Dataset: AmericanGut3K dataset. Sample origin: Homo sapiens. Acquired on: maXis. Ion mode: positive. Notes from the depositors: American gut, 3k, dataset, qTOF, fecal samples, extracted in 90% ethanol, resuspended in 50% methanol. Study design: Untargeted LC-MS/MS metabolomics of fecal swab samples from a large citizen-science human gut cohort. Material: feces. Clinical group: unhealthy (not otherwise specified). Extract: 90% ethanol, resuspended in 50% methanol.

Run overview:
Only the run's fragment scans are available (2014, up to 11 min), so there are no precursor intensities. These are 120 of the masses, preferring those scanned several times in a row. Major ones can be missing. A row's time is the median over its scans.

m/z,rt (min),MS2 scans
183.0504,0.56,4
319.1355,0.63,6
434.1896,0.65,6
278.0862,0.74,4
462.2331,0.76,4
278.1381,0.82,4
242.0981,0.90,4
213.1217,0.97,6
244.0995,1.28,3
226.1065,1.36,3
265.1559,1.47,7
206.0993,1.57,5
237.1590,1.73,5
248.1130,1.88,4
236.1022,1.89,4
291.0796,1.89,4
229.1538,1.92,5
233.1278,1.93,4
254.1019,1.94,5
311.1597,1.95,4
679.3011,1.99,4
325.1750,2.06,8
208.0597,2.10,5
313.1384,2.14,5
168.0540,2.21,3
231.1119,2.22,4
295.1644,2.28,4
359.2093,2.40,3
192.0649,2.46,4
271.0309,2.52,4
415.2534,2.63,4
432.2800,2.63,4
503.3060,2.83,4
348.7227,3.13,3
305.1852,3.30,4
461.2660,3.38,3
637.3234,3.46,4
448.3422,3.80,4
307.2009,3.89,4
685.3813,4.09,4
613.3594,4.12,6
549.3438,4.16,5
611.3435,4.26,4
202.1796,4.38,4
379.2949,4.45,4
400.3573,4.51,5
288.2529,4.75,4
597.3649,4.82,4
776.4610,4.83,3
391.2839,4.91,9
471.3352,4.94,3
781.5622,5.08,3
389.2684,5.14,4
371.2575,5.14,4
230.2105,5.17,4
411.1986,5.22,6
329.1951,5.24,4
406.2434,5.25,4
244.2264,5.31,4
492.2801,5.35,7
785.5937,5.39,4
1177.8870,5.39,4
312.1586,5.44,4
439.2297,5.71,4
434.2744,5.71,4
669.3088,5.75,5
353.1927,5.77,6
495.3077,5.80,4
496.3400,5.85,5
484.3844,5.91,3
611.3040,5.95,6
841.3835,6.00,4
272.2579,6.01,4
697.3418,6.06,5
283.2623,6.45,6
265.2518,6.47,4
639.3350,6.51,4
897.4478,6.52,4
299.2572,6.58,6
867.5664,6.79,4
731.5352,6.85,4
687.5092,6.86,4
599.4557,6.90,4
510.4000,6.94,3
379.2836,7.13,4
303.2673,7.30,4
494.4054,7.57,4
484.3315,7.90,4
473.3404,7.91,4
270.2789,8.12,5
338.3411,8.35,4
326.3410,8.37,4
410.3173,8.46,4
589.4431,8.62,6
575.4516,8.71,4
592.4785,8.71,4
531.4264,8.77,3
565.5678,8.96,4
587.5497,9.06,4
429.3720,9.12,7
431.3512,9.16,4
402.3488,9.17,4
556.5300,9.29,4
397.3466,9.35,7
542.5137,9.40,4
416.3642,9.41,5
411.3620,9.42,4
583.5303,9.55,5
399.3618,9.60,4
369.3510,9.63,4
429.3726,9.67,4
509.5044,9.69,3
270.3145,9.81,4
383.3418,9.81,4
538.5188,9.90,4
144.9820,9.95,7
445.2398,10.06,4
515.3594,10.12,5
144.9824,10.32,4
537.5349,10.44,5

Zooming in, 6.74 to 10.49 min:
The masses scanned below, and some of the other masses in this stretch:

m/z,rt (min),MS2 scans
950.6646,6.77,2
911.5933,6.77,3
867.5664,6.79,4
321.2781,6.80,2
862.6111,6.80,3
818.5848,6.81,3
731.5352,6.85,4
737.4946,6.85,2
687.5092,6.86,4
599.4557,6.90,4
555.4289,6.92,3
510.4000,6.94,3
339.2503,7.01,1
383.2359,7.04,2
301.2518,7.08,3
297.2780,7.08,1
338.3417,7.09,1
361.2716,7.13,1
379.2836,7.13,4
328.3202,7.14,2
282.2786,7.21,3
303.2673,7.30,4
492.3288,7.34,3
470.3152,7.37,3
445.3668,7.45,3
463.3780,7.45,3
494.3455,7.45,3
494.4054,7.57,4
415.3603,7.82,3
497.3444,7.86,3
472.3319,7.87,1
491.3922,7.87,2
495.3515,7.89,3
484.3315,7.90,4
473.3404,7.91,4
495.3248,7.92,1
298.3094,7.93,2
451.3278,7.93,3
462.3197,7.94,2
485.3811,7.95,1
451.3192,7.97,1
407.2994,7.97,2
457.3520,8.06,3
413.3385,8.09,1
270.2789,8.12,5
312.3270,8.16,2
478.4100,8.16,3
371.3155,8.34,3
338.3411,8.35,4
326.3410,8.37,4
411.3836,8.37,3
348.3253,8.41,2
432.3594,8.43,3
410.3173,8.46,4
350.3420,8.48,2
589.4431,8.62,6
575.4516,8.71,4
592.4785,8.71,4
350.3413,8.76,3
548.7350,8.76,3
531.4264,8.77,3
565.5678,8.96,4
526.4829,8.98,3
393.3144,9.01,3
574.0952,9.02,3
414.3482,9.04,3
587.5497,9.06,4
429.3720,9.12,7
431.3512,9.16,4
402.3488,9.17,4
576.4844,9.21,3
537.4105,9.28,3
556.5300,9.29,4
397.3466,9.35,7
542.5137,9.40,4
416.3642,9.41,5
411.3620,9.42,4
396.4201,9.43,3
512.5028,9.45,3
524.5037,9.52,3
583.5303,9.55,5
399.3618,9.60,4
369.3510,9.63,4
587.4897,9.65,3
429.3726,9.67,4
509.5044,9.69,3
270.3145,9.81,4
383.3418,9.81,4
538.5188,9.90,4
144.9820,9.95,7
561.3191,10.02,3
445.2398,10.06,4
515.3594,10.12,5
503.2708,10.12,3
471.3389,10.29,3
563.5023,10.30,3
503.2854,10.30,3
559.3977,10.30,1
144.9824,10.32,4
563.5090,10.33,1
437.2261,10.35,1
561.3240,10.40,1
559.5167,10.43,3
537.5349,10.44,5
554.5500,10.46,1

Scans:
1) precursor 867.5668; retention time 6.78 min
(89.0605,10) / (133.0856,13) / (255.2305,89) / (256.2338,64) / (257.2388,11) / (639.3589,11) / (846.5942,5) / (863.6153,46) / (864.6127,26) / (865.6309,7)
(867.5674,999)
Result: Best ion formula, uncertain: C42H84NaO16+. Another ion of the same compound would help confirm this.

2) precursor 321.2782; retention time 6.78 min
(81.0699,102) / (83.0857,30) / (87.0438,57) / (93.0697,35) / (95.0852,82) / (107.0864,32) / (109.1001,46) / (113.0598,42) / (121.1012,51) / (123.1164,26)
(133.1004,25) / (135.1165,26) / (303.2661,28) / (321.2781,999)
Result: Tentatively the lipid FA 21:3 (C21H36O2, [M+H]+). (p = 0.57).
Fragment ions:
81.0699: C6H9+
83.0857: C6H11+
87.0438: C4H7O2+
93.0697: C7H9+
95.0852: C7H11+
107.0864: C8H11+
109.1001: C8H13+
113.0598: C6H9O2+
121.1012: C9H13+
123.1164: C9H15+ (loss of C12H22O2)
133.1004: C10H13+ (loss of C11H24O2)
135.1165: C10H15+ (loss of C11H22O2)
303.2661: C21H35O+ (loss of H2O)
321.2781: C21H37O2+ precursor

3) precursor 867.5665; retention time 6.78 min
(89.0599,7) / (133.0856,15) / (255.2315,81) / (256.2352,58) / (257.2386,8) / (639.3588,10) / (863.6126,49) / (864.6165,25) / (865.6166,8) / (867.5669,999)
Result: Best ion formula, uncertain: C42H84NaO16+. Another ion of the same compound would help confirm this.

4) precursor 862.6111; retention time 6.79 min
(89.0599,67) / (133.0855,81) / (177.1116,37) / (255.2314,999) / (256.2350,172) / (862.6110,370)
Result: [M+NH4]+ of C42H84O16; probably CCCCCCCCCCCCCC(=O)OCCOCCOCCOCCOCCOCCOCCOCCOCCOCCOCCOCCOCCOCCO or a near isomer. (p = 0.78). Class: Fatty Acyls.
Fragment ions:
89.0599: C4H9O2+
133.0855: C6H13O3+
255.2314: C16H31O2+
862.6110: C42H88NO16+ precursor

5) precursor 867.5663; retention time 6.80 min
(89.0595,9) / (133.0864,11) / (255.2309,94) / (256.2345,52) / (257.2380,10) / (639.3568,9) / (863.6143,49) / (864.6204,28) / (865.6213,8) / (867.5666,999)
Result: Comes out with scan 4, and together they fit one molecule, C42H84O16, as [M+NH4]+ there and [M+Na]+ here. So this ion is probably C42H84NaO16+.

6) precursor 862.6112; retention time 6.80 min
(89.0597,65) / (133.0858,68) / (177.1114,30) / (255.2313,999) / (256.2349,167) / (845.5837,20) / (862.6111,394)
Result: [M+NH4]+ of C42H84O16; probably CCCCCCCCCCCCCC(=O)OCCOCCOCCOCCOCCOCCOCCOCCOCCOCCOCCOCCOCCOCCO or a near isomer. (p = 0.78). Class: Fatty Acyls.
Fragment ions:
89.0597: C4H9O2+
133.0858: C6H13O3+
255.2313: C16H31O2+
862.6111: C42H88NO16+ precursor

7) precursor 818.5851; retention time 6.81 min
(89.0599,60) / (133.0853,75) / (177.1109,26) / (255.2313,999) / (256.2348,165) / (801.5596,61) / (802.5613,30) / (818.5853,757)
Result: [M+NH4]+ of C40H80O15; probably CCCCCCCCCCCCCC(=O)OCCOCCOCCOCCOCCOCCOCCOCCOCCOCCOCCOCCOCCO or a near isomer. (p = 0.78). Class: Fatty Acyls.
Fragment ions:
89.0599: C4H9O2+
133.0853: C6H13O3+
255.2313: C16H31O2+
801.5596: C40H81O15+ (loss of NH3)
818.5853: C40H84NO15+ precursor

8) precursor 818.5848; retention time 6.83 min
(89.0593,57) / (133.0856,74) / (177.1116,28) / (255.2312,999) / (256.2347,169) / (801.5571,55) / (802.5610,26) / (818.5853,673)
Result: [M+NH4]+ of C40H80O15; probably CCCCCCCCCCCCCC(=O)OCCOCCOCCOCCOCCOCCOCCOCCOCCOCCOCCOCCOCCO or a near isomer. (p = 0.78). Class: Fatty Acyls.
Fragment ions:
89.0593: C4H9O2+
133.0856: C6H13O3+
255.2312: C16H31O2+
801.5571: C40H81O15+ (loss of NH3)
818.5853: C40H84NO15+ precursor

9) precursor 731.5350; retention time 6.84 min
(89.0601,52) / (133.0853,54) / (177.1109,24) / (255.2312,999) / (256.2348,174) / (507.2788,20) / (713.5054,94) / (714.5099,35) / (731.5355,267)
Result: Best ion formula, uncertain: C37H77O13+. What was isolated is the M+2 isotope of that ion. (p = 0.60)

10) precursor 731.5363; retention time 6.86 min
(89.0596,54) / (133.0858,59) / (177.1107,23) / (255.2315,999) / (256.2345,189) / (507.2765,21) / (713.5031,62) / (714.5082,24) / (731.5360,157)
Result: Best ion formula, uncertain: C37H77O13+. What was isolated is the M+2 isotope of that ion. (p = 0.56)

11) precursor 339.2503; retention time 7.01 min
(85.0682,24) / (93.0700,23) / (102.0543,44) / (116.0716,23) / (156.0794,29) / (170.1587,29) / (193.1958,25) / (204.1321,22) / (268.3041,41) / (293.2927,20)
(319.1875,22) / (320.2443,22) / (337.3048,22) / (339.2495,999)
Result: Best ion formula, uncertain: C20H35O4+. This scan alone may not settle the call.

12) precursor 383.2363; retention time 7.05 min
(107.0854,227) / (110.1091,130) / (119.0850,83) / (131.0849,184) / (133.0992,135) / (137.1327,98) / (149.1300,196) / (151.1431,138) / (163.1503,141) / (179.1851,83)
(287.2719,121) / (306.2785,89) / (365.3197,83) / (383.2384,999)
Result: Best ion formula, uncertain: C19H36NaO6+. Another ion of the same compound would help confirm this.

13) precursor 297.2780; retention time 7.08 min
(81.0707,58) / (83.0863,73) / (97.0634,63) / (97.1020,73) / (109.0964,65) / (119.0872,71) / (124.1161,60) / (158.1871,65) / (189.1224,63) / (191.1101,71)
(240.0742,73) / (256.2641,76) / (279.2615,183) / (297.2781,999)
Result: The ion is C19H37O2+.

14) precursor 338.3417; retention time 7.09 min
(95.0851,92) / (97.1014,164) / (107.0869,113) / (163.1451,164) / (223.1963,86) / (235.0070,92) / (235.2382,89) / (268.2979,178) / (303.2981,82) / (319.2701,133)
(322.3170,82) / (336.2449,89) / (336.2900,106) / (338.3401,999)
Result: Best ion formula, uncertain: C22H44NO+.

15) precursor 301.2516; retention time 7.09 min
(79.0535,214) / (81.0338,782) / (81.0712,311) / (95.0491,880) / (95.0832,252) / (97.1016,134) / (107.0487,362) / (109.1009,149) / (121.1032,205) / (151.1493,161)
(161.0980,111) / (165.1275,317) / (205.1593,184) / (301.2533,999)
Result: The ion is C21H33O+. This scan alone may not settle the call. (p = 0.96).
Fragment ions:
79.0535: C6H7+
81.0338: C5H5O+
95.0491: C6H7O+
97.1016: C7H13+
107.0487: C7H7O+ (loss of C14H26)
109.1009: C8H13+ (loss of C13H20O)
165.1275: C11H17O+ (loss of C10H16)
205.1593: C14H21O+ (loss of C7H12)
301.2533: C21H33O+ precursor
Candidates for C21H32O [M+H]+, with the chance of each:
Allylestrenol, C=CCC1(O)CCC2C3CCC4=CCCCC4C3CCC21C, p=0.42
5alpha-Pregn-2-en-20-one, CC(=O)C1CCC2C3CCC4CC=CCC4(C)C3CCC12C, p=0.09
CC(=O)C1CCC2C3CCC4CCC=CC4(C)C3CCC12C, p=0.05
none of these, p=0.44

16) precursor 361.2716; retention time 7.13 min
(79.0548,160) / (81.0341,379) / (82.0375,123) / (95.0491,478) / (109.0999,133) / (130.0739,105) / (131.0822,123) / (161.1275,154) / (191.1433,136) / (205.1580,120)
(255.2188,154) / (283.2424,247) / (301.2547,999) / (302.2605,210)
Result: Best ion formula, uncertain: C23H37O3+.

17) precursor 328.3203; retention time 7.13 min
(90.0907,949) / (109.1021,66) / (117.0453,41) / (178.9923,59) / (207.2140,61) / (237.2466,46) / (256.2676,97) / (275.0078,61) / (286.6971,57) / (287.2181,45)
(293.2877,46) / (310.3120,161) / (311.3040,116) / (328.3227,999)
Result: Ion C20H42NO2+, likely [M+H]+ of C20H41NO2; structure open. (p = 0.88).
Fragment ions:
90.0907: C4H12NO+
328.3227: C20H42NO2+ precursor
Candidates for C20H41NO2 [M+H]+, with the chance of each:
N-(3-hydroxybutyl)hexadecanamide, CCCCCCCCCCCCCCCC(=O)NCCC(C)O, p=0.16
N-(2-hydroxybutyl)hexadecanamide, CCCCCCCCCCCCCCCC(=O)NCC(O)CC, p=0.08
none of these, p=0.76

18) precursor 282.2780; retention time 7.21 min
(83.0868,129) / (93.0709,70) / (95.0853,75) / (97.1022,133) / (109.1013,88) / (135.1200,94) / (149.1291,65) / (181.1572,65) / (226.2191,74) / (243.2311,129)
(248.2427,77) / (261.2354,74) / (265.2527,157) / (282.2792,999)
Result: Best ion formula, uncertain: C18H36NO+. This scan alone may not settle the call.

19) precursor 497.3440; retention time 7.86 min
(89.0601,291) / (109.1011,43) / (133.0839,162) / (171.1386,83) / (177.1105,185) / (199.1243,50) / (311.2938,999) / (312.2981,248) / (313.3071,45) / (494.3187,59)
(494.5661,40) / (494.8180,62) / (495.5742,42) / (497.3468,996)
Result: Best ion formula, uncertain: C26H50NaO7+. (p = 0.57).
Fragment ions:
109.1011: C8H13+
171.1386: C10H19O2+
311.2938: C20H39O2+ (loss of C6H11NaO5)
313.3071: C20H41O2+ (loss of C6H9NaO5)
497.3468: C26H50NaO7+ precursor

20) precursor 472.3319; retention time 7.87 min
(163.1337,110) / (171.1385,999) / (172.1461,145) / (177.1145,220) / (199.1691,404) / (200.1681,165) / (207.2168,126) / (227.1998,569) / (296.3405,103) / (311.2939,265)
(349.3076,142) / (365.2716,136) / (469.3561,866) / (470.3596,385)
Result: Low-mass fragments fit 171.1385 C10H19O2+.

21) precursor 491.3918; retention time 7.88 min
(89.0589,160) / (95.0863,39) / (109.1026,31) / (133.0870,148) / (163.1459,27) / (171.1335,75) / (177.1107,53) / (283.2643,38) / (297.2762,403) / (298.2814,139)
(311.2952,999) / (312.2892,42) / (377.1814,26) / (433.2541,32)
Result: Best ion formula, uncertain: C27H55O7+. (p = 0.58).
Fragment ions:
297.2762: C19H37O2+ (loss of C8H18O5)
311.2952: C20H39O2+ (loss of C7H16O5)
Candidates for C27H54O7 [M+H]+, with the chance of each:
2-[2,3-bis(2-hydroxyethoxy)propoxy]ethyl octadecanoate, CCCCCCCCCCCCCCCCCC(=O)OCCOCC(COCCO)OCCO, p=0.08
CCCCCCCCCCCCCCCCCC(=O)OCCOCC(O)COCCOCCO (in silico), p=0.04
none of these, p=0.88

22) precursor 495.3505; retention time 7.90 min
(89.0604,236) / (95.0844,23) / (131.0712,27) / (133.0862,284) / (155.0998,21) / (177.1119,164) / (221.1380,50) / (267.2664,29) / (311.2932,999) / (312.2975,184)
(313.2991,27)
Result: Best ion formula, uncertain: C24H52N2O6P+. This scan alone may not settle the call. (p = 0.74).
Fragment ions:
311.2932: C20H39O2+ (loss of C4H13N2O4P)

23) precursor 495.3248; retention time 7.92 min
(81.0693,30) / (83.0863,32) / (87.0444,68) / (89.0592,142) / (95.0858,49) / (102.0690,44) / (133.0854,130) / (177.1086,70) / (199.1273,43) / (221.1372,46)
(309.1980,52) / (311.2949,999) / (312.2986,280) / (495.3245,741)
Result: Best ion formula, uncertain: C26H48NaO7+. Another ion of the same compound would help confirm this. (p = 0.57).
Fragment ions:
87.0444: C4H7O2+
95.0858: C7H11+
311.2949: C20H39O2+ (loss of C6H9NaO5)
495.3245: C26H48NaO7+ precursor

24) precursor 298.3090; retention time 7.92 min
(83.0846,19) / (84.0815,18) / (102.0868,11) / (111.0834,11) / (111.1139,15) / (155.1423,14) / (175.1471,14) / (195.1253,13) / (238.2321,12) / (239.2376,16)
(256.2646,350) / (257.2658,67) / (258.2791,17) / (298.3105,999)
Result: Ion C19H40NO+, likely [M+H]+ of C19H39NO; structure open. (p = 0.85).
Fragment ions:
83.0846: C6H11+
84.0815: C5H10N+
239.2376: C16H31O+ (loss of C3H9N)
256.2646: C16H34NO+ (loss of C3H6)
258.2791: C16H36NO+ (loss of C3H4)
298.3105: C19H40NO+ precursor

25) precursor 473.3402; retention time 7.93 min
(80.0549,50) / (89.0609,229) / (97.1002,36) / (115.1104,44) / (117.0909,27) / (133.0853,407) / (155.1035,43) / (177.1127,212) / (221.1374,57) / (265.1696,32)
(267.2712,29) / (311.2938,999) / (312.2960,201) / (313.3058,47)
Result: Best ion formula, uncertain: C28H45N2O4+. This scan alone may not settle the call. (p = 0.59).
Fragment ions:
115.1104: C7H15O+
311.2938: C20H39O2+ (loss of C8H6N2O2)

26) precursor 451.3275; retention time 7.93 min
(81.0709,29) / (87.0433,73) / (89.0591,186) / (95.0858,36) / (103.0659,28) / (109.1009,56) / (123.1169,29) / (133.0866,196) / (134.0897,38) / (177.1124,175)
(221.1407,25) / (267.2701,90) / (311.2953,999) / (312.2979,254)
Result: Low-mass fragments fit 109.1009 C8H13+, 89.0591 C4H9O2+, 87.0433 C4H7O2+. Possible markers: 89.0591 (polyethylene glycol unit).

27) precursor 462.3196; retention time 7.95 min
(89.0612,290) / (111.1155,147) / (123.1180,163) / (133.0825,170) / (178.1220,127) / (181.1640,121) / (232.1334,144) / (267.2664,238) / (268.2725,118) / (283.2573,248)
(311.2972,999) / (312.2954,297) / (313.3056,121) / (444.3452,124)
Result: Best ion formula, uncertain: C27H44NO5+.

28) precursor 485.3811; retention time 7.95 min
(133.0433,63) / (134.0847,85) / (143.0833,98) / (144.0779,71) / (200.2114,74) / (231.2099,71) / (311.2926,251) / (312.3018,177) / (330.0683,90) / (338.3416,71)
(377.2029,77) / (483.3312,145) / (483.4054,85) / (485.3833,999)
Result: Best ion formula, uncertain: C28H53O6+. This scan alone may not settle the call.

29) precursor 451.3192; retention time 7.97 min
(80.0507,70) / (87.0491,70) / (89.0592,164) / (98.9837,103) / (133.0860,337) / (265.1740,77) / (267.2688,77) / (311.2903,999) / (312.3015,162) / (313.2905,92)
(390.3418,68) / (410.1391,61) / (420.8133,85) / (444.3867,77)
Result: Best ion formula, uncertain: C28H44NaO3+. Another ion of the same compound would help confirm this.

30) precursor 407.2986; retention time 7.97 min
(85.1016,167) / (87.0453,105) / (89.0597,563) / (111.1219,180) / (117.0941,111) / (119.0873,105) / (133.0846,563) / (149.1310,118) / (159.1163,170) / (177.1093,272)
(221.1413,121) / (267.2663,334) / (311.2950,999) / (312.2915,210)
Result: Best ion formula, uncertain: C21H43O7+. This scan alone may not settle the call. (p = 0.79).
Fragment ions:
85.1016: C6H13+
89.0597: C4H9O2+
133.0846: C6H13O3+
149.1310: C11H17+
159.1163: C12H15+
267.2663: C18H35O+ (loss of C3H8O6)
311.2950: C20H39O2+ (loss of CH4O5)

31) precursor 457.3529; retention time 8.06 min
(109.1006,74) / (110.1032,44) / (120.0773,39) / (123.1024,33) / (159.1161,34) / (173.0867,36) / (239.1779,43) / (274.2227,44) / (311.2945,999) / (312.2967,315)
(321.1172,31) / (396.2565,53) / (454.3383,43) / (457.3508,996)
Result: Best ion formula, uncertain: C26H49O6+. This scan alone may not settle the call. (p = 0.85).
Fragment ions:
109.1006: C8H13+
239.1779: C18H23+
311.2945: C20H39O2+ (loss of C6H10O4)
457.3508: C26H49O6+ precursor

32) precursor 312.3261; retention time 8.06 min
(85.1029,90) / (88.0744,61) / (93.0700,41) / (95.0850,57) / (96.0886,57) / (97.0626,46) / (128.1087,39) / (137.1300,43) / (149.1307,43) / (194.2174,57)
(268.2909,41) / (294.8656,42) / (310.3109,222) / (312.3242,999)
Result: Best ion formula, uncertain: C20H42NO+.

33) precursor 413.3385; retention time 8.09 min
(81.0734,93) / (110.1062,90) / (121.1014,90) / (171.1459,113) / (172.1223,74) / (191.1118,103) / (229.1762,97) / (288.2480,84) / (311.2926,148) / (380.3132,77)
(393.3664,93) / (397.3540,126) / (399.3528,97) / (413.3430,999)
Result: The ion is C28H45O2+. This scan alone may not settle the call.

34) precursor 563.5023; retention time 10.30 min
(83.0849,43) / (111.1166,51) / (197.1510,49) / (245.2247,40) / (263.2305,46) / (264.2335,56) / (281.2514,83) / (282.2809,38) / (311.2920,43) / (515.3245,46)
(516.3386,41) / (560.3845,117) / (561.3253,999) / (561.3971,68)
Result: Best ion formula, uncertain: C36H67O4+. Much of the strong signal is not assigned to this ion.

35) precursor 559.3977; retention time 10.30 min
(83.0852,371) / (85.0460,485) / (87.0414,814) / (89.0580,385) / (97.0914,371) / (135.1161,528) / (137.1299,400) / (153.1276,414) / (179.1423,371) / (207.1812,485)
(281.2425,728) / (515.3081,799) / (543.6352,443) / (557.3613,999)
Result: Low-mass fragments fit 153.1276 C10H17O+, 135.1161 C10H15+, 83.0852 C6H11+.

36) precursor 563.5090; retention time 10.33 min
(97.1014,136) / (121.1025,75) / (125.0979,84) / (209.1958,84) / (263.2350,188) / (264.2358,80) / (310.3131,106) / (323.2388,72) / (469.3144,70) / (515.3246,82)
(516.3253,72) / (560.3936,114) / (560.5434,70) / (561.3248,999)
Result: Low-mass fragments fit 97.1014 C7H13+.

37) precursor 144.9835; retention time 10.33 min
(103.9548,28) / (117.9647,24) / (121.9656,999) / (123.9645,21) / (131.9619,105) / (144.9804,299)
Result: Best ion formula, uncertain: C5H2N2NaS+. This scan alone may not settle the call. Much of the strong signal is not assigned to this ion.

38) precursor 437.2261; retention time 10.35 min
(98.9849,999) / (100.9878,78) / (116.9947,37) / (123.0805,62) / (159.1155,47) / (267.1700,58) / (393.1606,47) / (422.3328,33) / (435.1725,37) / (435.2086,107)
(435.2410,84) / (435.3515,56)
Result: Ranked ion formulas (unconfirmed): C18H39NaO8P+ 0.75. Top candidate: [M+Na]+ of C18H39O8P. Under C18H39NaO8P+: assigned ions: 393.1606 C15H31NaO8P+, 159.1155 C12H15+, 123.0805 C8H11O+.

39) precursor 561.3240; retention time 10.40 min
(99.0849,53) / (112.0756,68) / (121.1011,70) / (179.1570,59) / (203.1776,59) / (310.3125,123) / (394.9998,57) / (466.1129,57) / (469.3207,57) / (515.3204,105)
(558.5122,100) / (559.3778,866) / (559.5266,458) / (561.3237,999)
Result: Precursor loses CH2O2 to 515.3204. Low-mass fragments fit 121.1011 C9H13+.

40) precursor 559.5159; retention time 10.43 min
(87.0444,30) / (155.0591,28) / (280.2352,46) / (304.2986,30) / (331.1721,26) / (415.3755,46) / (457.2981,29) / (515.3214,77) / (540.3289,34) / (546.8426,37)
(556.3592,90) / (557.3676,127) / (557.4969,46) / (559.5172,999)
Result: Best ion formula, uncertain: C34H68N2NaO2+. Another ion of the same compound would help confirm this.

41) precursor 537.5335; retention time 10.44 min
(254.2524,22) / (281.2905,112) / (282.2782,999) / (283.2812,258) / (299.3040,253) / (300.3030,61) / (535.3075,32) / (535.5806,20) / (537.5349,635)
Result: Ion C34H69N2O2+, likely [M+H]+ of C34H68N2O2; structure open. This scan alone may not settle the call. (p = 0.93).
Fragment ions:
282.2782: C18H36NO+
299.3040: C18H39N2O+
537.5349: C34H69N2O2+ precursor
Candidates for C34H68N2O2 [M+H]+, with the chance of each:
N-[2-(hexadecanoylamino)ethyl]hexadecanamide, CCCCCCCCCCCCCCCC(=O)NCCNC(=O)CCCCCCCCCCCCCCC, p=0.45
none of these, p=0.55

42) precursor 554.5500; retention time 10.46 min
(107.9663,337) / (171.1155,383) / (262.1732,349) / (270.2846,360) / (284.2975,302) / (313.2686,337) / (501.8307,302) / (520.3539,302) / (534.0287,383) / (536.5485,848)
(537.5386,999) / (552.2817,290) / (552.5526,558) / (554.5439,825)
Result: Best ion formula, uncertain: C35H72NO3+. Much of the strong signal is not assigned to this ion.

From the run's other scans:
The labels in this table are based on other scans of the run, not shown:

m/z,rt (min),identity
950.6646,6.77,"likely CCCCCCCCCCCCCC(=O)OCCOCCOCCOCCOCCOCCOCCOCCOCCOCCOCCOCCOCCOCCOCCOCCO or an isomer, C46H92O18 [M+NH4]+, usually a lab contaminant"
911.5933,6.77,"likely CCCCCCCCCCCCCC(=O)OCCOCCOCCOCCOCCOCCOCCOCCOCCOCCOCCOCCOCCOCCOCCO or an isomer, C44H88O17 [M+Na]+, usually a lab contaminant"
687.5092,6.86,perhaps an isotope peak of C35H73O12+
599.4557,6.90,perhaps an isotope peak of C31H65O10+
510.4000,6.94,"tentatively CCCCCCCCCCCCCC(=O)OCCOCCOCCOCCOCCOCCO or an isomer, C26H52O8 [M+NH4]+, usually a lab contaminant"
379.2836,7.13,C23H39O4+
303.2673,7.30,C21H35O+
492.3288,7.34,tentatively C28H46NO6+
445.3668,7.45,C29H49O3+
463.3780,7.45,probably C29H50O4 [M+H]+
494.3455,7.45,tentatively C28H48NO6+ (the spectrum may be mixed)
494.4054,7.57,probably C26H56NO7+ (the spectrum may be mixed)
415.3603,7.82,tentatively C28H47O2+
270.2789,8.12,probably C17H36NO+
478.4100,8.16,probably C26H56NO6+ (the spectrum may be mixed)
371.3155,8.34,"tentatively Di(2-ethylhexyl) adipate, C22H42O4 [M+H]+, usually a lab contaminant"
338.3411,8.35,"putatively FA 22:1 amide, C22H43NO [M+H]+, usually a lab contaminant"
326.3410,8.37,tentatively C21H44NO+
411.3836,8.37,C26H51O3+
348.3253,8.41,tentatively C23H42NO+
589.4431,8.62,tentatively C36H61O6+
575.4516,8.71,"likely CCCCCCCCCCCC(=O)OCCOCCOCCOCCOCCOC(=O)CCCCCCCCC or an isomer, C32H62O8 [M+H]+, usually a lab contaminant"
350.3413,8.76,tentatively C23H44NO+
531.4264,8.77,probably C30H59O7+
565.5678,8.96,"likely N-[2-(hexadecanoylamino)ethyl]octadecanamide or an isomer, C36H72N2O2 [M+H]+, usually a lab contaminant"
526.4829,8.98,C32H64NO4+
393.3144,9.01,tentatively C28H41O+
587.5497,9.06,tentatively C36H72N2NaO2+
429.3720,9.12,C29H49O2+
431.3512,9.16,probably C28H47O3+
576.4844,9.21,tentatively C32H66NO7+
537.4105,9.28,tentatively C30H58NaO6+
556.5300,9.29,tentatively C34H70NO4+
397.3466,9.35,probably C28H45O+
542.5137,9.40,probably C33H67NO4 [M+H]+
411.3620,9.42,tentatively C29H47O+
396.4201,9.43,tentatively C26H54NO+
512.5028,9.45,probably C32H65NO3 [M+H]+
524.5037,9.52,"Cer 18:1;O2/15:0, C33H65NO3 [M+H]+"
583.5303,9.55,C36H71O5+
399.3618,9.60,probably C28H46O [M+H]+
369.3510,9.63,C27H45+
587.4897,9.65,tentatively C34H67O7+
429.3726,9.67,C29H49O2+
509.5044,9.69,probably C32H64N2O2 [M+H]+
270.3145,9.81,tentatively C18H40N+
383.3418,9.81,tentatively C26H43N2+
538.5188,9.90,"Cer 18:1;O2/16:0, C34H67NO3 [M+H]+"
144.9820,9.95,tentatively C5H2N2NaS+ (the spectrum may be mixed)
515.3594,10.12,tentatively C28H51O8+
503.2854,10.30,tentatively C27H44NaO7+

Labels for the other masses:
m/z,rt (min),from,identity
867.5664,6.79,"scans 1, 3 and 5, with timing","probably [M+Na]+ of the molecule that gives 862.6111 (C42H84O16), usually a lab contaminant"
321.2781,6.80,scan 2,"tentatively FA 21:3, C21H36O2 [M+H]+"
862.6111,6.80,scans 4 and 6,"likely CCCCCCCCCCCCCC(=O)OCCOCCOCCOCCOCCOCCOCCOCCOCCOCCOCCOCCOCCOCCO or an isomer, C42H84O16 [M+NH4]+, usually a lab contaminant"
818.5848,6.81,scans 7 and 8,"likely CCCCCCCCCCCCCC(=O)OCCOCCOCCOCCOCCOCCOCCOCCOCCOCCOCCOCCOCCO or an isomer, C40H80O15 [M+NH4]+, usually a lab contaminant"
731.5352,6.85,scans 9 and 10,perhaps an isotope peak of C37H77O13+
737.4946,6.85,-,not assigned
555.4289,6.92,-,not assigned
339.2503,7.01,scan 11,tentatively C20H35O4+
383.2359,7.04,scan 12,tentatively C19H36NaO6+
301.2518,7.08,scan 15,probably C21H33O+
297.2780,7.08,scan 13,probably C19H37O2+
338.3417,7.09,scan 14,tentatively C22H44NO+
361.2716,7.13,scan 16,tentatively C23H37O3+
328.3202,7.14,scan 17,probably C20H41NO2 [M+H]+
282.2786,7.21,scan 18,tentatively C18H36NO+
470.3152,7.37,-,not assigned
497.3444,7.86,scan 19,tentatively C26H50NaO7+
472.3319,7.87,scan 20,not assigned
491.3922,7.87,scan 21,tentatively C27H55O7+
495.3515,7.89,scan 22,tentatively C24H52N2O6P+
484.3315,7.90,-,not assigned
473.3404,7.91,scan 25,tentatively C28H45N2O4+
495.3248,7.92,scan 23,tentatively C26H48NaO7+
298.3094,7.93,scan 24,probably C19H39NO [M+H]+
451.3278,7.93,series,"probably an ethoxylated polymer, in a series with steps of C2H4O"
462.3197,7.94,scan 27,tentatively C27H44NO5+
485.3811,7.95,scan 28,tentatively C28H53O6+
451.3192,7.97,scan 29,tentatively C28H44NaO3+
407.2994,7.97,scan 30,"tentatively C21H43O7+, in a PEG-type series, so probably a contaminant"
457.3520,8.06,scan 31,tentatively C26H49O6+
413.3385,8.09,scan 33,probably C28H45O2+
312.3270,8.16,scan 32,tentatively C20H42NO+
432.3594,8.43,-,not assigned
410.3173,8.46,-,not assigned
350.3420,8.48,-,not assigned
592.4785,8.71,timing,"probably [M+NH4]+ of the molecule that gives 575.4516 (C32H62O8), usually a lab contaminant"
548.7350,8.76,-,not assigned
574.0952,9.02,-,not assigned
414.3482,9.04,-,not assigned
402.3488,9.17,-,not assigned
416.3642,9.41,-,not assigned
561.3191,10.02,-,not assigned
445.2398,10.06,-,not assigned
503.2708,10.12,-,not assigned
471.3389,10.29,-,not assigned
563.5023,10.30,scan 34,tentatively C36H67O4+ (the spectrum may be mixed)
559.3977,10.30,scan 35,not assigned
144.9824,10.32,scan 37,tentatively C5H2N2NaS+ (the spectrum may be mixed)
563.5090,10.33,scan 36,not assigned
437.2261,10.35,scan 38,not assigned
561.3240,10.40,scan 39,not assigned
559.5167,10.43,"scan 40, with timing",probably [M+Na]+ of the molecule that gives 537.5349 (C34H68N2O2)
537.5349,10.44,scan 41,probably C34H68N2O2 [M+H]+
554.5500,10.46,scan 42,tentatively C35H72NO3+ (the spectrum may be mixed)

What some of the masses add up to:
- At 6.80 min, 2 masses probably come from one molecule, likely CCCCCCCCCCCCCC(=O)OCCOCCOCCOCCOCCOCCOCCOCCOCCOCCOCCOCCOCCOCCO or an isomer (C42H84O16), usually a lab contaminant: 862.6111 [M+NH4]+ and 867.5664 [M+Na]+.
- At 8.71 min, 2 masses probably come from one molecule, likely CCCCCCCCCCCC(=O)OCCOCCOCCOCCOCCOC(=O)CCCCCCCCC or an isomer (C32H62O8), usually a lab contaminant: 575.4516 [M+H]+ and 592.4785 [M+NH4]+.
- At 10.44 min, 2 masses probably come from one molecule, C34H68N2O2: 537.5349 [M+H]+ and 559.5167 [M+Na]+.